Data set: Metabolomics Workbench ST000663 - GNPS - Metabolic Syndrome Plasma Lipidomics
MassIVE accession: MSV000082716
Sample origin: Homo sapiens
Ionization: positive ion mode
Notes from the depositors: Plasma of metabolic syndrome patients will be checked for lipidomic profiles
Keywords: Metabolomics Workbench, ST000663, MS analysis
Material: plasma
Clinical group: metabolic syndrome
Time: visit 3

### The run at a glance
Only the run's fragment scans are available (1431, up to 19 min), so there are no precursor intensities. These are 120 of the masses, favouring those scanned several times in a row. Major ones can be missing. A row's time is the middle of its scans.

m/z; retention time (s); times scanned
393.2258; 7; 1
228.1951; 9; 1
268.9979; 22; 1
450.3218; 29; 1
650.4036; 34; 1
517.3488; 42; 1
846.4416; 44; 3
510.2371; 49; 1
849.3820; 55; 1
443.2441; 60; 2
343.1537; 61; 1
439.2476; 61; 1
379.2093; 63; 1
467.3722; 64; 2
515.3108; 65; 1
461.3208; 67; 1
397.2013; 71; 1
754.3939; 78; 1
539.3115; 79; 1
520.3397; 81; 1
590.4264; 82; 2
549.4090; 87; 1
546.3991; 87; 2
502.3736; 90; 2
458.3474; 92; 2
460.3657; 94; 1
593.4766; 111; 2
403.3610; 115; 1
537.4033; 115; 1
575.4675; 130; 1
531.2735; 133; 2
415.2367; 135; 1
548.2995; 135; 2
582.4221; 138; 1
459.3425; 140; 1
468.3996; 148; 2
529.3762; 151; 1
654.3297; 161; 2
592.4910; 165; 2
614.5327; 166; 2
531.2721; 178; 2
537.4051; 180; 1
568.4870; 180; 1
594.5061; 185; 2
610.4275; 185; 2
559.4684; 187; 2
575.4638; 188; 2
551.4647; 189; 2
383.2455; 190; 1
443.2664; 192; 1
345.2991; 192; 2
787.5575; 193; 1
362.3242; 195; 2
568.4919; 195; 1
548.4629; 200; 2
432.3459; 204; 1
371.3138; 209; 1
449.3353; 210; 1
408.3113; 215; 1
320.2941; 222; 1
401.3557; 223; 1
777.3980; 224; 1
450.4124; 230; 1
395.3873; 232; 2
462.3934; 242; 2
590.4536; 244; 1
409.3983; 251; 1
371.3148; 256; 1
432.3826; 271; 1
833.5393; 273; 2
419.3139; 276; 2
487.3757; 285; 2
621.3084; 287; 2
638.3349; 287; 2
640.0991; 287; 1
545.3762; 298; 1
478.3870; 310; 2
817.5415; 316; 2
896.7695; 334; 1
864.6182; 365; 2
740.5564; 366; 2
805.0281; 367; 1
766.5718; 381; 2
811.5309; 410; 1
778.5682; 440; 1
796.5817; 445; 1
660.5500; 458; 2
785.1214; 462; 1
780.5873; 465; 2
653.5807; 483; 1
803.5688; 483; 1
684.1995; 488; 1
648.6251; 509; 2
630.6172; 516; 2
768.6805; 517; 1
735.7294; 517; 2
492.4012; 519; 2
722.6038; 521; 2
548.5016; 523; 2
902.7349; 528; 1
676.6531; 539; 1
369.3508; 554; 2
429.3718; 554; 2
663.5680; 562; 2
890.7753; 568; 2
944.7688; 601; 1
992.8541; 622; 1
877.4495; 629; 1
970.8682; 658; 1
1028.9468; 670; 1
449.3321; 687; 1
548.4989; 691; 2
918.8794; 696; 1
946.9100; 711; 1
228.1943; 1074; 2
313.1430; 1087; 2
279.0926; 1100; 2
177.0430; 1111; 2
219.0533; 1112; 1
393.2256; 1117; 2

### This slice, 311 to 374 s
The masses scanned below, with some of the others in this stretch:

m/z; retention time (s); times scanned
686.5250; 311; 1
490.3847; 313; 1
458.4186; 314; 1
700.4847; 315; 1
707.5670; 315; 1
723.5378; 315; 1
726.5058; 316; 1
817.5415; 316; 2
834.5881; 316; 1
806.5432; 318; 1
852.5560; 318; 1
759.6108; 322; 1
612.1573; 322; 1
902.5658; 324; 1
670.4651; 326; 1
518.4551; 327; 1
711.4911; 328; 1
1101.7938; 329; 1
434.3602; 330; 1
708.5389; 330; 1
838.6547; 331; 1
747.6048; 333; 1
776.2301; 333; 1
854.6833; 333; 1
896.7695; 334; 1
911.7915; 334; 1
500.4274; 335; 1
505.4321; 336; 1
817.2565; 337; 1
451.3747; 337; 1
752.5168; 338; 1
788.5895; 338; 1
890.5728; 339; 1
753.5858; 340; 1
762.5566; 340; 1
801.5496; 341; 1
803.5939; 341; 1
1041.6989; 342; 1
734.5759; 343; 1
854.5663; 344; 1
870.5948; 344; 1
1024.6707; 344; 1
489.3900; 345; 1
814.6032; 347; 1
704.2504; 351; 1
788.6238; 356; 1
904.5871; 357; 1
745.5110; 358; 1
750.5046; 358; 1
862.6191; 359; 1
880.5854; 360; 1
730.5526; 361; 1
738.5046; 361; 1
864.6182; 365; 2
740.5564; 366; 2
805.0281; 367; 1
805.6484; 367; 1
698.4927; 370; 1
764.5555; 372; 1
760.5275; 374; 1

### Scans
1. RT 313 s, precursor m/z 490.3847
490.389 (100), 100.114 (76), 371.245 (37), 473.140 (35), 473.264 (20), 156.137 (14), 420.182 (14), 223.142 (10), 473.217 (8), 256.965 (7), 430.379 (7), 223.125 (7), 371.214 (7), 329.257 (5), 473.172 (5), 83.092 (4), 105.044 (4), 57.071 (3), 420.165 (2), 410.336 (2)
Composition C30H52NO4+; not identified further. A better scan would help confirm this.

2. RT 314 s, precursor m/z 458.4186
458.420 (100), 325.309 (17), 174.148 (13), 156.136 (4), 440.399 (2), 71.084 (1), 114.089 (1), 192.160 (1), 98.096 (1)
Ion C27H56NO4+, likely [M+H]+ of C27H55NO4; structure open. (p = 0.94). Likely class: Fatty Acyls.
Fragment ions:
  71.084 C5H11+
  174.148 C9H20NO2+
  325.309 C21H41O2+
  458.420 precursor
Chance of each structure for C27H55NO4 [M+H]+:
  CCCCCCCCCCCCCCCCCC(=O)OC(C)CN(CC(C)O)CC(C)O (in silico): 0.10
  other: 0.90

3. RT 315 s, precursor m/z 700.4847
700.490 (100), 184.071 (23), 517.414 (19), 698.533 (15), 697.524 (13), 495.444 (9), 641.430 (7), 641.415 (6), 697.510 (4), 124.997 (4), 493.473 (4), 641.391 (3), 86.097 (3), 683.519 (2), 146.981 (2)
Tentative composition C36H72NNaO8P+. (p = 0.76). Likely class: Glycerophospholipids.
Fragment ions:
  86.097 C5H12N+
  146.981 C2H5NaO4P+
  495.444 C34H57NO+•
  641.415 C33H63NaO8P+ (C3H9N lost)
  700.490 precursor

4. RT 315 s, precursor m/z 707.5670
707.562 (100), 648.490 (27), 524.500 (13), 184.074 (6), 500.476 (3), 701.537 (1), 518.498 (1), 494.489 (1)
Candidate ion formulas, none certain: C38H80N2O7P+ 0.22.

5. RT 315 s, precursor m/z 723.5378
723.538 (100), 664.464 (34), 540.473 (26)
Tentatively the lipid SM 34:2;O2 (C39H77N2O6P, [M+Na]+). (p = 0.55).
Fragment ions:
  664.464 C36H68NNaO6P+ (C3H9N lost)
  723.538 precursor

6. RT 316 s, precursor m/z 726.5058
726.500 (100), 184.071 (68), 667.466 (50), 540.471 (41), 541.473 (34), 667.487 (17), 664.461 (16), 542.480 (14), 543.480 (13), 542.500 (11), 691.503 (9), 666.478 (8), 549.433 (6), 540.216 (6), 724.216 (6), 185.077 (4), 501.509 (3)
PC 32:4, C40H72NO8P, [M+H]+; phosphatidylcholine by its class-specific fragments.
Fragment ions:
  541.473 C33H66O3P+
  667.466 C38H68O7P+ (C2H5NO lost)
  726.500 precursor

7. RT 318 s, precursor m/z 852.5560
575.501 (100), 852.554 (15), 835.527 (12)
Ion C43H83NO13P+, likely [M+NH4]+ of C43H79O13P; structure open. (p = 0.97). Likely class: Glycerophospholipids.
Fragment ions:
  575.501 C37H67O4+
  835.527 C43H80O13P+ (NH3 lost)
  852.554 precursor

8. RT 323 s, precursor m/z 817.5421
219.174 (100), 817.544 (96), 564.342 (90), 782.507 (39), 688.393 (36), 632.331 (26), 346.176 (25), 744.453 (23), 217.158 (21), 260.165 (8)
Ion C48H73N4O7+, likely [M+NH4]+ of C48H69N3O7; structure open. (p = 0.74). Likely class: Benzene and substituted derivatives.
Fragment ions:
  217.158 C15H21O+
  219.174 C15H23O+
  260.165 C16H22NO2+
  346.176 C18H24N3O4+
  564.342 C33H46N3O5+
  632.331 C36H46N3O7+
  688.393 C40H54N3O7+
  744.453 C44H62N3O7+ (C4H11N lost)
  782.507 C48H68N3O6+ (H2O + NH3 lost)
  817.544 precursor
Chance of each structure for C48H69N3O7 [M+NH4]+:
  CC(C)(C)c1cc(Cn2c(=O)n(Cc3cc(C(C)(C)C)c(O)c(C(C)(C)C)c3)c(=O)n(C(O)c3cc(C(C)(C)C)c(O)c(C(C)(C)C)c3)c2=O)cc(C(C)(C)C)c1O (in silico): 0.12
  CC(C)(C)c1cc(Cn2c(=O)n(Cc3cc(C(C)(C)C)c(O)c(C(C)(C)C)c3)c(=O)n(Cc3cc(C(C)(C)C)c(O)c(C(C)(C)CO)c3)c2=O)cc(C(C)(C)C)c1O (in silico): 0.04
  other: 0.84

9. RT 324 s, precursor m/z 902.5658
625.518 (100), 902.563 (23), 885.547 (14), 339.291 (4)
Ion C47H85NO13P+, likely [M+NH4]+ of C47H81O13P; structure open. (p = 0.82). Likely class: Glycerophospholipids.
Fragment ions:
  885.547 C47H82O13P+ (NH3 lost)
  902.563 precursor

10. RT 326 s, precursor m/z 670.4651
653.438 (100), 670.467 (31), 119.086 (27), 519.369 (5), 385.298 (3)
Ion C40H64NO7+, likely [M+NH4]+ of C40H60O7; structure open. (p = 0.78).
Fragment ions:
  119.086 C9H11+
  519.369 C31H51O6+
  653.438 C40H61O7+ (NH3 lost)
  670.467 precursor

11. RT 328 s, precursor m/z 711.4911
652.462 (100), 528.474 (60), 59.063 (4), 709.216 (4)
Tentative composition C42H67N2O7+. Another ion of the same compound would help confirm this.

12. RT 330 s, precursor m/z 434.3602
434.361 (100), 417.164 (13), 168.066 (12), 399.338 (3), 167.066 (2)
Tentative composition C27H48NO3+.

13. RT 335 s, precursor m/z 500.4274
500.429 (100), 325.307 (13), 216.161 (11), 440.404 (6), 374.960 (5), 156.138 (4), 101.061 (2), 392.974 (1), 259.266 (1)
Tentative composition C29H58NO5+. A better scan would help confirm this.

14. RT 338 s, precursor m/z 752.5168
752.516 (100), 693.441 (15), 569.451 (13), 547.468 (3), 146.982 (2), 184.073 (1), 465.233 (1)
Ion C40H76NNaO8P+, likely [M+Na]+ of C40H76NO8P; structure open. (p = 0.98). Likely class: Glycerophospholipids.
Fragment ions:
  146.982 C2H5NaO4P+
  693.441 C37H67NaO8P+ (C3H9N lost)
  752.516 precursor

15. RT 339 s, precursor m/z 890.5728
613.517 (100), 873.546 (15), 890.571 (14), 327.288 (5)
Ion C46H85NO13P+, likely [M+NH4]+ of C46H81O13P; structure open. (p = 0.99). Likely class: Glycerophospholipids.
Fragment ions:
  327.288 C20H39O3+
  613.517 C40H69O4+
  873.546 C46H82O13P+ (NH3 lost)
  890.571 precursor

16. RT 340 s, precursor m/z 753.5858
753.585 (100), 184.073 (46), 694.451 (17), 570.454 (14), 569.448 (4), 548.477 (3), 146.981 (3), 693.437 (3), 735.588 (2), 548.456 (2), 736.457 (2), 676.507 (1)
Ion C43H82N2O6P+, likely [M+H]+ of C43H81N2O6P; structure open. (p = 0.82).
Fragment ions:
  184.073 C5H15NO4P+
  548.477 C31H67NO4P+
  753.585 precursor

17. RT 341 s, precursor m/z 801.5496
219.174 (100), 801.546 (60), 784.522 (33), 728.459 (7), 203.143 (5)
[M+NH4]+ of C48H69N3O6; best candidate, uncertain: Irganox 3114, CC(C)(C)c1cc(Cn2c(=O)n(Cc3cc(C(C)(C)C)c(O)c(C(C)(C)C)c3)c(=O)n(Cc3cc(C(C)(C)C)c(O)c(C(C)(C)C)c3)c2=O)cc(C(C)(C)C)c1O. (p = 0.66). Likely class: Benzene and substituted derivatives.
Fragment ions:
  203.143 C14H19O+
  219.174 C15H23O+
  728.459 C44H62N3O6+ (C4H11N lost)
  784.522 C48H70N3O6+ (NH3 lost)
  801.546 precursor
Chance of each structure for C48H69N3O6 [M+NH4]+:
  Irganox 3114, CC(C)(C)c1cc(Cn2c(=O)n(Cc3cc(C(C)(C)C)c(O)c(C(C)(C)C)c3)c(=O)n(Cc3cc(C(C)(C)C)c(O)c(C(C)(C)C)c3)c2=O)cc(C(C)(C)C)c1O: 0.66
  other: 0.34

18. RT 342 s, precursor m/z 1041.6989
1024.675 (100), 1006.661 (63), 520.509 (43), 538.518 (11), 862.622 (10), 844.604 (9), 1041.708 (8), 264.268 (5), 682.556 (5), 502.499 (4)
Ion C52H101N2O18+, likely [M+NH4]+ of C52H97NO18; structure open. (p = 0.98). Likely class: Sphingolipids.
Fragment ions:
  264.268 C18H34N+
  682.556 C40H76NO7+
  862.622 C46H88NO13+
  1006.661 C52H96NO17+ (H2O + NH3 lost)
  1024.675 C52H98NO18+ (NH3 lost)
  1041.708 precursor

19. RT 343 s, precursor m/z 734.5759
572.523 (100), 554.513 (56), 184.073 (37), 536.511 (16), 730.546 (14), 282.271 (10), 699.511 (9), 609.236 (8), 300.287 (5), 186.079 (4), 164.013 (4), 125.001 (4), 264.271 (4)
Losses from the precursor: C6H10O5 to 572.523, C6H12O6 to 554.513.

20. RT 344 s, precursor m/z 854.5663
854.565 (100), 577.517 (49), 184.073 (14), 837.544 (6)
The ion is best explained as C43H85NO13P+.
Fragment ions:
  184.073 C5H15NO4P+
  577.517 C37H69O4+
  837.544 C43H82O13P+ (NH3 lost)
  854.565 precursor

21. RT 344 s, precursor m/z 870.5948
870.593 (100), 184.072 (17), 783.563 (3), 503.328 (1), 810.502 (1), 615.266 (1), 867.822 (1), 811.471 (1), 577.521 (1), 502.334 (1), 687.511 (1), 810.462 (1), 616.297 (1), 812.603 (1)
Tentative composition C51H85NO8P+. A better scan would help confirm this. (p = 0.77).
Fragment ions:
  184.072 C5H15NO4P+
  503.328 C30H48O4P+
  870.593 precursor

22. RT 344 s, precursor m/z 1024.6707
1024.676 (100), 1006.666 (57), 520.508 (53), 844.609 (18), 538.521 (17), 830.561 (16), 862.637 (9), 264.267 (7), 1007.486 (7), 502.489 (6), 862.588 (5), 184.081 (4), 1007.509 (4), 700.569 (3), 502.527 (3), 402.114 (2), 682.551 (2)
Comes out with scan 18, and together they fit one molecule, C52H97NO18, as [M+NH4]+ there and [M+H]+ here. So this ion is probably C52H98NO18+.
Fragment ions:
  184.081 C5H14NO6+
  264.267 C18H34N+
  700.569 C40H78NO8+
  830.561 C44H80NO13+
  844.609 C46H86NO12+
  862.588 C45H84NO14+
  862.637 C50H88NO10+
  1006.666 C52H96NO17+ (H2O lost)
  1024.676 precursor
Chance of each structure for C52H97NO18 [M+H]+:
  CCCCCCCCCCCCCC=CC(O)C(COC1OC(CO)C(OC2OC(CO)C(OC3OC(CO)C(O)C(O)C3O)C(O)C2O)C(O)C1O)NC(=O)CCCCCCCCCCCCCCC: 0.27
  iGb3Cer d18:1/16:0, CCCCCCCCCCCCCC=CC(O)C(COC1OC(CO)C(OC2OC(CO)C(O)C(OC3OC(CO)C(O)C(O)C3O)C2O)C(O)C1O)NC(=O)CCCCCCCCCCCCCCC: 0.07
  CCCCCCCCCCCCCC=CC(O)C(COC1OC(COC2OC(COC3OC(CO)C(O)C(O)C3O)C(O)C(O)C2O)C(O)C(O)C1O)NC(=O)CCCCCCCCCCCCCCC: 0.04
  other: 0.62

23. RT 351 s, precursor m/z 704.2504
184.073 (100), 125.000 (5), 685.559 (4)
Candidate ion formulas, none certain: C38H39N3NaO9+ 0.22.

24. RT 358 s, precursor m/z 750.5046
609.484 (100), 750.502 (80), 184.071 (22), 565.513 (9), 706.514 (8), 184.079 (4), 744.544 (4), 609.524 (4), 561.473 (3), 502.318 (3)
Tentative composition C42H73NO8P+.

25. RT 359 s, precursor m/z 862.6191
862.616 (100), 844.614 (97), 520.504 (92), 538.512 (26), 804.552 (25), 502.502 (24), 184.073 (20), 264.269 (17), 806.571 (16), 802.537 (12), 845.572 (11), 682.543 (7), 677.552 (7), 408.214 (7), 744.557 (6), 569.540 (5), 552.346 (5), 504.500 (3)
Formula C46H87NO13 ([M+H]+), rings plus double bonds: 4. No structure assigned.
Fragment ions:
  264.269 C18H34N+
  408.214 C25H30NO4+
  520.504 C34H66NO2+
  677.552 C38H77O9+
  744.557 C41H78NO10+
  802.537 C43H78O13+•
  804.552 C43H80O13+•
  844.614 C46H86NO12+ (H2O lost)
  862.616 precursor

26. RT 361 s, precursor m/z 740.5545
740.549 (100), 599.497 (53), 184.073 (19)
Candidate ion formulas, none certain: C42H79NO7P+ 0.66. If right, neutral C42H78NO7P, [M+H]+.

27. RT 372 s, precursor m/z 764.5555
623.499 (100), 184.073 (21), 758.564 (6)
Tentative composition C44H79NO7P+. This spectrum alone may not be enough to confirm it. (p = 0.61).
Fragment ions:
  184.073 C5H15NO4P+

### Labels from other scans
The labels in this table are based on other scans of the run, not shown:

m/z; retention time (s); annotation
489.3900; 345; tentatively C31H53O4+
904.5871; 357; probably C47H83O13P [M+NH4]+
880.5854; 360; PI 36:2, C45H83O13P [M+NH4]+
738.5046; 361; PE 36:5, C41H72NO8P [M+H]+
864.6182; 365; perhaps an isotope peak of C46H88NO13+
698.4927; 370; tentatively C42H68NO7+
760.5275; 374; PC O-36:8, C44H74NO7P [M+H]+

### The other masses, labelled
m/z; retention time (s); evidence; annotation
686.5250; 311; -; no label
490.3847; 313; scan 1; probably C30H52NO4+
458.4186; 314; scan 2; probably C27H55NO4 [M+H]+
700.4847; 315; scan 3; tentatively C36H72NNaO8P+
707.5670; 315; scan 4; no label
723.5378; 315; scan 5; tentatively SM 34:2;O2, C39H77N2O6P [M+Na]+
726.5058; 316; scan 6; PC 32:4, C40H72NO8P [M+H]+
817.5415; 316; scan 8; probably C48H69N3O7 [M+NH4]+
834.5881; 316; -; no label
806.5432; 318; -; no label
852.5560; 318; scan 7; probably C43H79O13P [M+NH4]+
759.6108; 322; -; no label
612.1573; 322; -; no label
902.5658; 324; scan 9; probably C47H81O13P [M+NH4]+
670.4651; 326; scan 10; probably C40H60O7 [M+NH4]+
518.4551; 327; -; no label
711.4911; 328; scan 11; tentatively C42H67N2O7+
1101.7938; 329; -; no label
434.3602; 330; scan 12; tentatively C27H48NO3+
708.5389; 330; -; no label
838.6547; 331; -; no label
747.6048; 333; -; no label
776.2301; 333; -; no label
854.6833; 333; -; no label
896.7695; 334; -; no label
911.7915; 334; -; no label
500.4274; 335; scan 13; tentatively C29H58NO5+
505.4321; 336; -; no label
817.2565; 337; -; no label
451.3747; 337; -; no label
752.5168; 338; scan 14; probably C40H76NO8P [M+Na]+
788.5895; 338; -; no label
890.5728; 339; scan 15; probably C46H81O13P [M+NH4]+
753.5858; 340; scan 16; probably C43H81N2O6P [M+H]+
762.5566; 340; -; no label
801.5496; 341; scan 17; tentatively Irganox 3114, C48H69N3O6 [M+NH4]+, usually a lab contaminant
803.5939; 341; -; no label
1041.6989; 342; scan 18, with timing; probably [M+NH4]+ of the molecule that gives 1024.6707 (C52H97NO18)
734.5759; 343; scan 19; no label
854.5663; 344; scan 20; C43H85NO13P+
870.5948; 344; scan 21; tentatively C51H85NO8P+
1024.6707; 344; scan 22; probably C52H97NO18 [M+H]+
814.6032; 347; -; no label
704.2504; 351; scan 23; no label
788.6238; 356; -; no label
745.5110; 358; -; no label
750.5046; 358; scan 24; tentatively C42H73NO8P+
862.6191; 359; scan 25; probably C46H87NO13 [M+H]+
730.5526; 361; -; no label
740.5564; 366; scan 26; no label
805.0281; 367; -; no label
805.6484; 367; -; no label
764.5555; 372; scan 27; tentatively C44H79NO7P+

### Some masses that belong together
- At 344 s, 2 masses probably come from one molecule, C52H97NO18: 1024.6707 [M+H]+ and 1041.6989 [M+NH4]+.